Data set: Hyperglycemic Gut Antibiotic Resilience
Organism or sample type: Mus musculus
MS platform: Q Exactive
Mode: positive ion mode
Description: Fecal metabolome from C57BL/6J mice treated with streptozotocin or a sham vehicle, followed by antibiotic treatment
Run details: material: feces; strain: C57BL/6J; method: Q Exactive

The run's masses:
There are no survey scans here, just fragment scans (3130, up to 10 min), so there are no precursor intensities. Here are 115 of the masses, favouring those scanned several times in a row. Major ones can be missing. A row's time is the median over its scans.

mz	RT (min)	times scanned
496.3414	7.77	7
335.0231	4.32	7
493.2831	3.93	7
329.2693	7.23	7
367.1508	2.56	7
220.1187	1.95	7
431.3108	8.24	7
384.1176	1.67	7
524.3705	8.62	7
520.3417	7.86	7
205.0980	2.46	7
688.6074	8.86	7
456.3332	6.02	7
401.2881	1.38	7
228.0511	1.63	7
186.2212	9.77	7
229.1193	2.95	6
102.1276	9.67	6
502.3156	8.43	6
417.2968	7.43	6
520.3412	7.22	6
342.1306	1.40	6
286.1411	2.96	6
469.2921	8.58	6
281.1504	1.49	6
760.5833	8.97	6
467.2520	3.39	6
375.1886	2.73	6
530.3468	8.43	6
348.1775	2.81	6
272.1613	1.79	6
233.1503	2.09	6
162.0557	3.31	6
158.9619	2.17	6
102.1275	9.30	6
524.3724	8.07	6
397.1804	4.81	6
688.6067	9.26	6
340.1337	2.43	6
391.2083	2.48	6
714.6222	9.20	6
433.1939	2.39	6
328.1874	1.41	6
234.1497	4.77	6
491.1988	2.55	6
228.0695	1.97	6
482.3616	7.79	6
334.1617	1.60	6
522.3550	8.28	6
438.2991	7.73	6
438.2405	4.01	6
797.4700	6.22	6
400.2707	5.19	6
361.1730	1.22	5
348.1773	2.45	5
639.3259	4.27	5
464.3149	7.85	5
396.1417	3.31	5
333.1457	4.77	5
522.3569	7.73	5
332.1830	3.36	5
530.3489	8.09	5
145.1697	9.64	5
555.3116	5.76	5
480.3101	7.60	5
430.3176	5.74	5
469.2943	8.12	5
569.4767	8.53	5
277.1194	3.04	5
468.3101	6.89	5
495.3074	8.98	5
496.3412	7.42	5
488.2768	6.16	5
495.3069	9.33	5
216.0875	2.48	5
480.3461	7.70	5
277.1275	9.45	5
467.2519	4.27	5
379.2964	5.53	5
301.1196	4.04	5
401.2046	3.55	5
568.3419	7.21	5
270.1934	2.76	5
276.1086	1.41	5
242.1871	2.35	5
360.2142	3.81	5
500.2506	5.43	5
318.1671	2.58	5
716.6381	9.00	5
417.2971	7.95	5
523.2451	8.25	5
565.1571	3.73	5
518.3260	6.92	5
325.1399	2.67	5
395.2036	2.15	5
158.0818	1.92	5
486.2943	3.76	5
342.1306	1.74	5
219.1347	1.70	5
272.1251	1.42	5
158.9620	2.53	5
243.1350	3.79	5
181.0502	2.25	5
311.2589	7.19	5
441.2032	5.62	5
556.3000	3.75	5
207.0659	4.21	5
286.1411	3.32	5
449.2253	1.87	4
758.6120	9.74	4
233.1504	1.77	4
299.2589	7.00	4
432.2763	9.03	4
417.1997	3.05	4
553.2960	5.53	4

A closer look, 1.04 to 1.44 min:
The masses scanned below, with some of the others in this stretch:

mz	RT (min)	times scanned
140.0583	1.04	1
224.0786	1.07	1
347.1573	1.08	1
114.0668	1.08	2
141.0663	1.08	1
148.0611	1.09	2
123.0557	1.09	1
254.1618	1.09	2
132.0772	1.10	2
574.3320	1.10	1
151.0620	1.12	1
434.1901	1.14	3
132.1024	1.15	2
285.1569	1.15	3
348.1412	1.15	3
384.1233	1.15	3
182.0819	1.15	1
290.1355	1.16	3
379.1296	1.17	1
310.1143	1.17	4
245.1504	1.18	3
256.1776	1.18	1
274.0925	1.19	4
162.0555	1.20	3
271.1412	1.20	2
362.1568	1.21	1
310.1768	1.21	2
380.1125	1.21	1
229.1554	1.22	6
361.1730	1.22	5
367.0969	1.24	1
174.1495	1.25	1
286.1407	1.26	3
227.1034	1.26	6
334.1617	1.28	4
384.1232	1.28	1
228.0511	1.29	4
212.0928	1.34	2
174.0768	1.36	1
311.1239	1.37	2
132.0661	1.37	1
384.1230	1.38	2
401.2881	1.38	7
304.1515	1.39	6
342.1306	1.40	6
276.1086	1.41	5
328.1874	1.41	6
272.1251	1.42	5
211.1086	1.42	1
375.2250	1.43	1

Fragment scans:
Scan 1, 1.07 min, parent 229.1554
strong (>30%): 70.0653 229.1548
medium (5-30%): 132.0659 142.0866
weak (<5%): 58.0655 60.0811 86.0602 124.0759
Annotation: Ion formula C11H21N2O3+; adduct and structure open. Estimated probability 0.99. Class: Carboxylic acids and derivatives.

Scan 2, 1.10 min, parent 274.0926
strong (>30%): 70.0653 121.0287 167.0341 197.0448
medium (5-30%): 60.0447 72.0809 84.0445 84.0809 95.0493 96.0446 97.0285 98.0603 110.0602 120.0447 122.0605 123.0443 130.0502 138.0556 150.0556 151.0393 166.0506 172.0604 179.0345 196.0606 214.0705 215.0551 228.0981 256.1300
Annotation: Ion formula C11H16NO7+; adduct and structure open. Estimated probability 1.00.

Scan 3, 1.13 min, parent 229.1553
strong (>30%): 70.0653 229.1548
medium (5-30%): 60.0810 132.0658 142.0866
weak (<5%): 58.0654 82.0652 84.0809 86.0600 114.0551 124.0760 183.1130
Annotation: Ion formula C11H21N2O3+; adduct and structure open. Estimated probability 0.99. Class: Carboxylic acids and derivatives.

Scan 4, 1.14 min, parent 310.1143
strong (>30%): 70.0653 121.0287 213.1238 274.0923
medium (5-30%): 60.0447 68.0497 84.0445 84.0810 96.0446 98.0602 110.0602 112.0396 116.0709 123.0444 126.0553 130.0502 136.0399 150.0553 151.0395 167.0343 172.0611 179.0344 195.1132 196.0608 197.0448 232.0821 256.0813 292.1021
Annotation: Likely N-acetylneuraminate, CC(=O)NC1C(O)CC(O)(C(=O)O)OC1C(O)C(O)CO or a close isomer (C11H19NO9, [M+H]+). Estimated probability 0.87. Class: Organooxygen compounds.
Chance of each structure for C11H19NO9 [M+H]+:
- N-acetylneuraminate, CC(=O)NC1C(O)CC(O)(C(=O)O)OC1C(O)C(O)CO (0.47)
- Aceneuramic acid, CC(=O)NC(C(O)CC(=O)C(=O)O)C(O)C(O)C(O)CO (0.09)
- CC(=O)NC(C(O)C(O)CO)C1OC(O)(C(=O)O)CC1O (0.05)
- none of these (0.39)

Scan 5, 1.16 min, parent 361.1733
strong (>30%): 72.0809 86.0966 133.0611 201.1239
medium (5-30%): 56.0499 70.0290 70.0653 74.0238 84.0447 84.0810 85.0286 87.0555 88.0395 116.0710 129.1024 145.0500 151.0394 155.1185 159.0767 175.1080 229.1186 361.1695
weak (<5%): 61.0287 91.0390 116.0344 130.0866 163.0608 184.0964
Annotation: C14H25N4O7+; most likely C14H24N4O7 as [M+H]+. No structure assigned. Estimated probability 0.99.

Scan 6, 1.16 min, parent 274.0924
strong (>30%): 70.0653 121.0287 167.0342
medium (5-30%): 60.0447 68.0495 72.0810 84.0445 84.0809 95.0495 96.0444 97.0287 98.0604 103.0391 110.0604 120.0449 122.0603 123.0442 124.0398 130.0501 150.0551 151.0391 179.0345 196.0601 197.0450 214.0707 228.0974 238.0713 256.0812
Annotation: Elutes with scan 4, and the two masses fit one molecule, C11H19NO9, as [M+H]+ there and [M+H-2H2O]+ here. So this ion is probably C11H16NO7+.

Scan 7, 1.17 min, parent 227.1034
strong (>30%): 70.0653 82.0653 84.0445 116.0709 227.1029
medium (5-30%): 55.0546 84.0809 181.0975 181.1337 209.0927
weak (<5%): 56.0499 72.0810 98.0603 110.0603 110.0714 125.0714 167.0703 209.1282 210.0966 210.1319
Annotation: [M+H]+ of C10H14N2O4. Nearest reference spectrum PyroGlu-Pro, O=C1CCC(C(=O)N2CCCC2C(=O)O)N1; the fit is partial, so an isomer is as likely.

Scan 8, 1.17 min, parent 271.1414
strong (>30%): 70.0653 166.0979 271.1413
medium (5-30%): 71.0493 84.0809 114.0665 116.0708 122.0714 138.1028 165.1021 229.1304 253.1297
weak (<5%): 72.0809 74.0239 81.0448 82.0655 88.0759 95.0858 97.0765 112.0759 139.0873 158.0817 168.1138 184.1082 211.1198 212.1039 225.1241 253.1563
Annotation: C11H19N4O4+; most likely C11H18N4O4 as [M+H]+. No structure assigned. Estimated probability 0.96. Class: Carboxylic acids and derivatives.
Chance of each structure for C11H18N4O4 [M+H]+:
- CC(=O)NC(CCCN=C1NC(=O)C(C)N1)C(=O)O (in silico) (0.16)
- none of these (0.84)

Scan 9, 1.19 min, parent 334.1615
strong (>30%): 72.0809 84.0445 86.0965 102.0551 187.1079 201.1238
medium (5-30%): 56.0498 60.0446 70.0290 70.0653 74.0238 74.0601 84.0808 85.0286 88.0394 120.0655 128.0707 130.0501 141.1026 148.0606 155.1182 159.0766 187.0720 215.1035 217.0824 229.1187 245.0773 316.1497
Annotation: C13H24N3O7+; most likely C13H23N3O7 as [M+H]+. No structure assigned. Estimated probability 0.97.

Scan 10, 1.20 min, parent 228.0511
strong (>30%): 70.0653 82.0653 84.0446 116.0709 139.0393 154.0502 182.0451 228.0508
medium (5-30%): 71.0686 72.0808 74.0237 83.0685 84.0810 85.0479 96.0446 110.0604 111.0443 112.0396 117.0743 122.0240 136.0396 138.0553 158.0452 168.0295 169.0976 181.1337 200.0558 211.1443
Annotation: Tentative composition C9H10NO6+. Estimated probability 0.76.

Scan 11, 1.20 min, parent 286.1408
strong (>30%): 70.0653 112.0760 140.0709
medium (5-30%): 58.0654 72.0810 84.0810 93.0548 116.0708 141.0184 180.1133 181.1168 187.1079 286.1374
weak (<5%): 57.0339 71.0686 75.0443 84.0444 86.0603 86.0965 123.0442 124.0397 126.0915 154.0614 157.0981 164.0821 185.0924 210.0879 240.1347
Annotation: C12H20N3O5+; most likely C12H19N3O5 as [M+H]+. No structure assigned. Estimated probability 0.97.

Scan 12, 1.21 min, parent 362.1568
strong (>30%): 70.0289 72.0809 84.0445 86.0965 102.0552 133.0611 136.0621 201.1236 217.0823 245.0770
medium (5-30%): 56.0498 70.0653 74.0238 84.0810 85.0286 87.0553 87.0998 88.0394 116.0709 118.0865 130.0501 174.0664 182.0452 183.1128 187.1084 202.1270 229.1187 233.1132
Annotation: C14H24N3O8+; most likely C14H23N3O8 as [M+H]+. No structure assigned. Estimated probability 0.97.
Chance of each structure for C14H23N3O8 [M+H]+:
- Asp-Glu-Val, CC(C)C(NC(=O)C(CCC(=O)O)NC(=O)C(N)CC(=O)O)C(=O)O (0.45)
- none of these (0.55)

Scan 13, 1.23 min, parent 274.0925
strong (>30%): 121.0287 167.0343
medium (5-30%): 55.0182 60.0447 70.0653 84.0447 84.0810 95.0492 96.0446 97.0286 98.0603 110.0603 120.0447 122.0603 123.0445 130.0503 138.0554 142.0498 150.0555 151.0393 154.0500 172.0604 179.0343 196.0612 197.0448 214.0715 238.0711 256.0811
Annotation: Elutes with scan 4, and the two masses fit one molecule, C11H19NO9, as [M+H]+ there and [M+H-2H2O]+ here. The ion is then C11H16NO7+.

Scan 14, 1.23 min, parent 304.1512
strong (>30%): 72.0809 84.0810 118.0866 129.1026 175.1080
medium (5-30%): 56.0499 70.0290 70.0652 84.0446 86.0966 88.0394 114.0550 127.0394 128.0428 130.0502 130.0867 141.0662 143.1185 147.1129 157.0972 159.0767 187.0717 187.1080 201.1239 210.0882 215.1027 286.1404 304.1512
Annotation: C12H22N3O6+; most likely C12H21N3O6 as [M+H]+. No structure assigned. Estimated probability 1.00.

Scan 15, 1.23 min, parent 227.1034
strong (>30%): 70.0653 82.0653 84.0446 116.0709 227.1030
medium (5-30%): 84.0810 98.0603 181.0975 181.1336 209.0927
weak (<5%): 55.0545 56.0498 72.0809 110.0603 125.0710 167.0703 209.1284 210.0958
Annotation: [M+H]+ of PyroGlu-Pro (C10H14N2O4); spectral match. O=C1CCC(C(=O)N2CCCC2C(=O)O)N1

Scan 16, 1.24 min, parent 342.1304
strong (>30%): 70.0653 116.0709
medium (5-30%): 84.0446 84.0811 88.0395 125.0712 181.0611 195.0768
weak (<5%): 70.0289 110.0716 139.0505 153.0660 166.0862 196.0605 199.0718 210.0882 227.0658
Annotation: C14H20N3O7+; most likely C14H19N3O7 as [M+H]+. No structure assigned. Estimated probability 0.90.
Chance of each structure:
- O=C(O)CC(NC(=O)C1CCC(=O)N1)C(=O)N1CCCC1C(=O)O as [M+H]+ (in silico) (0.21)
- Glu-Asp-Pro, NC(CCC(=O)O)C(=O)NC(CC(=O)O)C(=O)N1CCCC1C(=O)O as [M+H-H2O]+ (0.03)
- none of these (0.76)

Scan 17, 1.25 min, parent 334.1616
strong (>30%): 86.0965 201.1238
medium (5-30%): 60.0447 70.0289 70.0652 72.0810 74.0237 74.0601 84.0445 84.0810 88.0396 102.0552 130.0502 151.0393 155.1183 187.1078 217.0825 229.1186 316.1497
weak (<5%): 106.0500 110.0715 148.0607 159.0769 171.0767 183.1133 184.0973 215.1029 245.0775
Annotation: C13H24N3O7+; most likely C13H23N3O7 as [M+H]+. No structure assigned. Estimated probability 0.98.

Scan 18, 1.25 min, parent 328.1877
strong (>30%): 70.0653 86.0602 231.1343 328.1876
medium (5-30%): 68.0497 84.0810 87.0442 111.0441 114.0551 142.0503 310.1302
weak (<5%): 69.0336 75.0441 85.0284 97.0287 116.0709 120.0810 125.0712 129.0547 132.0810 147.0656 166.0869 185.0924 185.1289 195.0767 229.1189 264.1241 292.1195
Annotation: C15H26N3O5+; most likely C15H25N3O5 as [M+H]+. No structure assigned. Estimated probability 0.97.
Chance of each structure for C15H25N3O5 [M+H]+:
- CC(C)C(NC(=O)C1CC(O)CN1C(=O)C1CCCN1)C(=O)O (in silico) (0.20)
- none of these (0.80)

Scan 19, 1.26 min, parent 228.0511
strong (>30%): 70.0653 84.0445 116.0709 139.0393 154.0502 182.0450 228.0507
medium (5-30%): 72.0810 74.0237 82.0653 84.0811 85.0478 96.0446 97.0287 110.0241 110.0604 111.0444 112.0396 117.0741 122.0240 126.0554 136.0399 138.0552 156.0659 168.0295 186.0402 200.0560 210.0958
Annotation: Tentative composition C9H10NO6+. Estimated probability 0.76.

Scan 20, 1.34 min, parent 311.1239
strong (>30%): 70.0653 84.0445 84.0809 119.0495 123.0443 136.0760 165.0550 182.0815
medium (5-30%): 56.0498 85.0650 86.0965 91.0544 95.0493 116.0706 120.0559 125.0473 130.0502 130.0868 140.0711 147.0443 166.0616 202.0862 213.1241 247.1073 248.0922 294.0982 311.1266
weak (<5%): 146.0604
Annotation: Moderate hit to Glutamyltyrosine, C(CC(N)C(=O)O)C(O)=NC(Cc1ccc(O)cc1)C(=O)O; C14H18N2O6 as [M+H]+. The formula is firmer than the structure.

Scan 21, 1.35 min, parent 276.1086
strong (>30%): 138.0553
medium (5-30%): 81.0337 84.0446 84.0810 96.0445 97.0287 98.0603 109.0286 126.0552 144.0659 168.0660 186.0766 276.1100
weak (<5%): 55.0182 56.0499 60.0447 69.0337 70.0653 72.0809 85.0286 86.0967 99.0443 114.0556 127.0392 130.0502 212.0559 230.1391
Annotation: Ion formula C11H18NO7+; adduct and structure open. Estimated probability 1.00. Class: Organooxygen compounds.

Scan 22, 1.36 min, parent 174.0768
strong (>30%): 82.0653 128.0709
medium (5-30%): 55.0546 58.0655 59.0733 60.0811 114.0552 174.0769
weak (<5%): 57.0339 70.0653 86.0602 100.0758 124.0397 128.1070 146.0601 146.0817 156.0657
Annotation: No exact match. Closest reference: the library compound, CC(NC(CC(=O)O)C(=O)O)C(=O)O ([M+H]+ 206.0659), shifted by -31.9898 (-O2). So [M+H]+ of C7H11NO4. Treat the relationship as a lead only.

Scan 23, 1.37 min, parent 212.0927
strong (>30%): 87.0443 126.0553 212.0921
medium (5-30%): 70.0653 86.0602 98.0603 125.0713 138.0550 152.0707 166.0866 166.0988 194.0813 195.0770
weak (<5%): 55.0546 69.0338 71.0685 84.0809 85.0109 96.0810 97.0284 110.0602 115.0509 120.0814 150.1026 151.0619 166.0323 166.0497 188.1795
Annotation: C10H14NO4+; most likely C10H13NO4 as [M+H]+. No structure assigned. Estimated probability 0.87.

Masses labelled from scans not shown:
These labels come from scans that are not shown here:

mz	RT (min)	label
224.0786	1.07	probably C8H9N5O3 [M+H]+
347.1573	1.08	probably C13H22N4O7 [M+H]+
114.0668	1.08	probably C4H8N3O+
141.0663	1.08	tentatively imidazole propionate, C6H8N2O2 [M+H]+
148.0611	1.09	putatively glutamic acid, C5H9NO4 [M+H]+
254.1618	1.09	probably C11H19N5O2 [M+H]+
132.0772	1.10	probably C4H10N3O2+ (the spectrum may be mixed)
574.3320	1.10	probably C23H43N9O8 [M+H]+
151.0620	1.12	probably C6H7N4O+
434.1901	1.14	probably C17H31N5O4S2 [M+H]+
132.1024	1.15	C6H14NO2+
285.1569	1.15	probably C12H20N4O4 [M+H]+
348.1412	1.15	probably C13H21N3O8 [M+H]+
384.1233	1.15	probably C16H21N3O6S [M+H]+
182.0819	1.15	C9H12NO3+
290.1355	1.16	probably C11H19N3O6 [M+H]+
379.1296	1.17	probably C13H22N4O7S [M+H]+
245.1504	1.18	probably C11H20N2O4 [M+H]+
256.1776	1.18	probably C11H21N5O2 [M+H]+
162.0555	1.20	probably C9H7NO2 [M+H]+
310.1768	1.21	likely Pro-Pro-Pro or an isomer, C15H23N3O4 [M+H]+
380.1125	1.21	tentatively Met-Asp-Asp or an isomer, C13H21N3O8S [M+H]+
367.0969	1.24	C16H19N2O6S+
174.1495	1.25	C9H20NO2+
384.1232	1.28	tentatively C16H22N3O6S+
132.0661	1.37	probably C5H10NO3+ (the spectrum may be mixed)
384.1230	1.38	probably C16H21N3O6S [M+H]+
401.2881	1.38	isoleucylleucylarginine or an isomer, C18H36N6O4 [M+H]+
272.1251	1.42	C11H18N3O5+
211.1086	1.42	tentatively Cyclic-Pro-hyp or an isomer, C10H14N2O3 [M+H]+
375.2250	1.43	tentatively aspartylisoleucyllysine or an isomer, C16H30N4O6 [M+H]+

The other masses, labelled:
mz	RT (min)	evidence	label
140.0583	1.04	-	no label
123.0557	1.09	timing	probably [M+H-H2O]+ of the molecule that gives 141.0663 (tentatively imidazole propionate)
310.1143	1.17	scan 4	likely N-acetylneuraminate or an isomer, C11H19NO9 [M+H]+
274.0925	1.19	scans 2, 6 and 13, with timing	probably [M+H-2H2O]+ of the molecule that gives 310.1143 (likely N-acetylneuraminate or an isomer)
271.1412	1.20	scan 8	probably C11H18N4O4 [M+H]+
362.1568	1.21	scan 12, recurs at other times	probably C14H23N3O8 [M+H]+ (perhaps background, or a peak's tail)
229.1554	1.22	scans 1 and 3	C11H21N2O3+
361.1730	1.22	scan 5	probably C14H24N4O7 [M+H]+
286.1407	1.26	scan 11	probably C12H19N3O5 [M+H]+
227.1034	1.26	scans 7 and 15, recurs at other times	putatively PyroGlu-Pro, C10H14N2O4 [M+H]+ (perhaps background, or a peak's tail)
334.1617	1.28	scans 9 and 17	probably C13H23N3O7 [M+H]+
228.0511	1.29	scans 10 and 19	tentatively C9H10NO6+
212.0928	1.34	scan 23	probably C10H13NO4 [M+H]+
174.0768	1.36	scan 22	probably C7H11NO4 [M+H]+
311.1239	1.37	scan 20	tentatively Glutamyltyrosine or an isomer, C14H18N2O6 [M+H]+
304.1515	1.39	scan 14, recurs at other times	probably C12H21N3O6 [M+H]+ (perhaps background, or a peak's tail)
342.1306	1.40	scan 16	probably C14H19N3O7 [M+H]+
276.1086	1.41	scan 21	C11H18NO7+
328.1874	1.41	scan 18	probably C15H25N3O5 [M+H]+

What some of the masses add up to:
- At 1.08 min, 2 masses probably come from one molecule, tentatively imidazole propionate (C6H8N2O2): 141.0663 [M+H]+ and 123.0557 [M+H-H2O]+.
- At 1.17 min, 2 masses probably come from one molecule, likely N-acetylneuraminate or an isomer (C11H19NO9): 310.1143 [M+H]+ and 274.0925 [M+H-2H2O]+.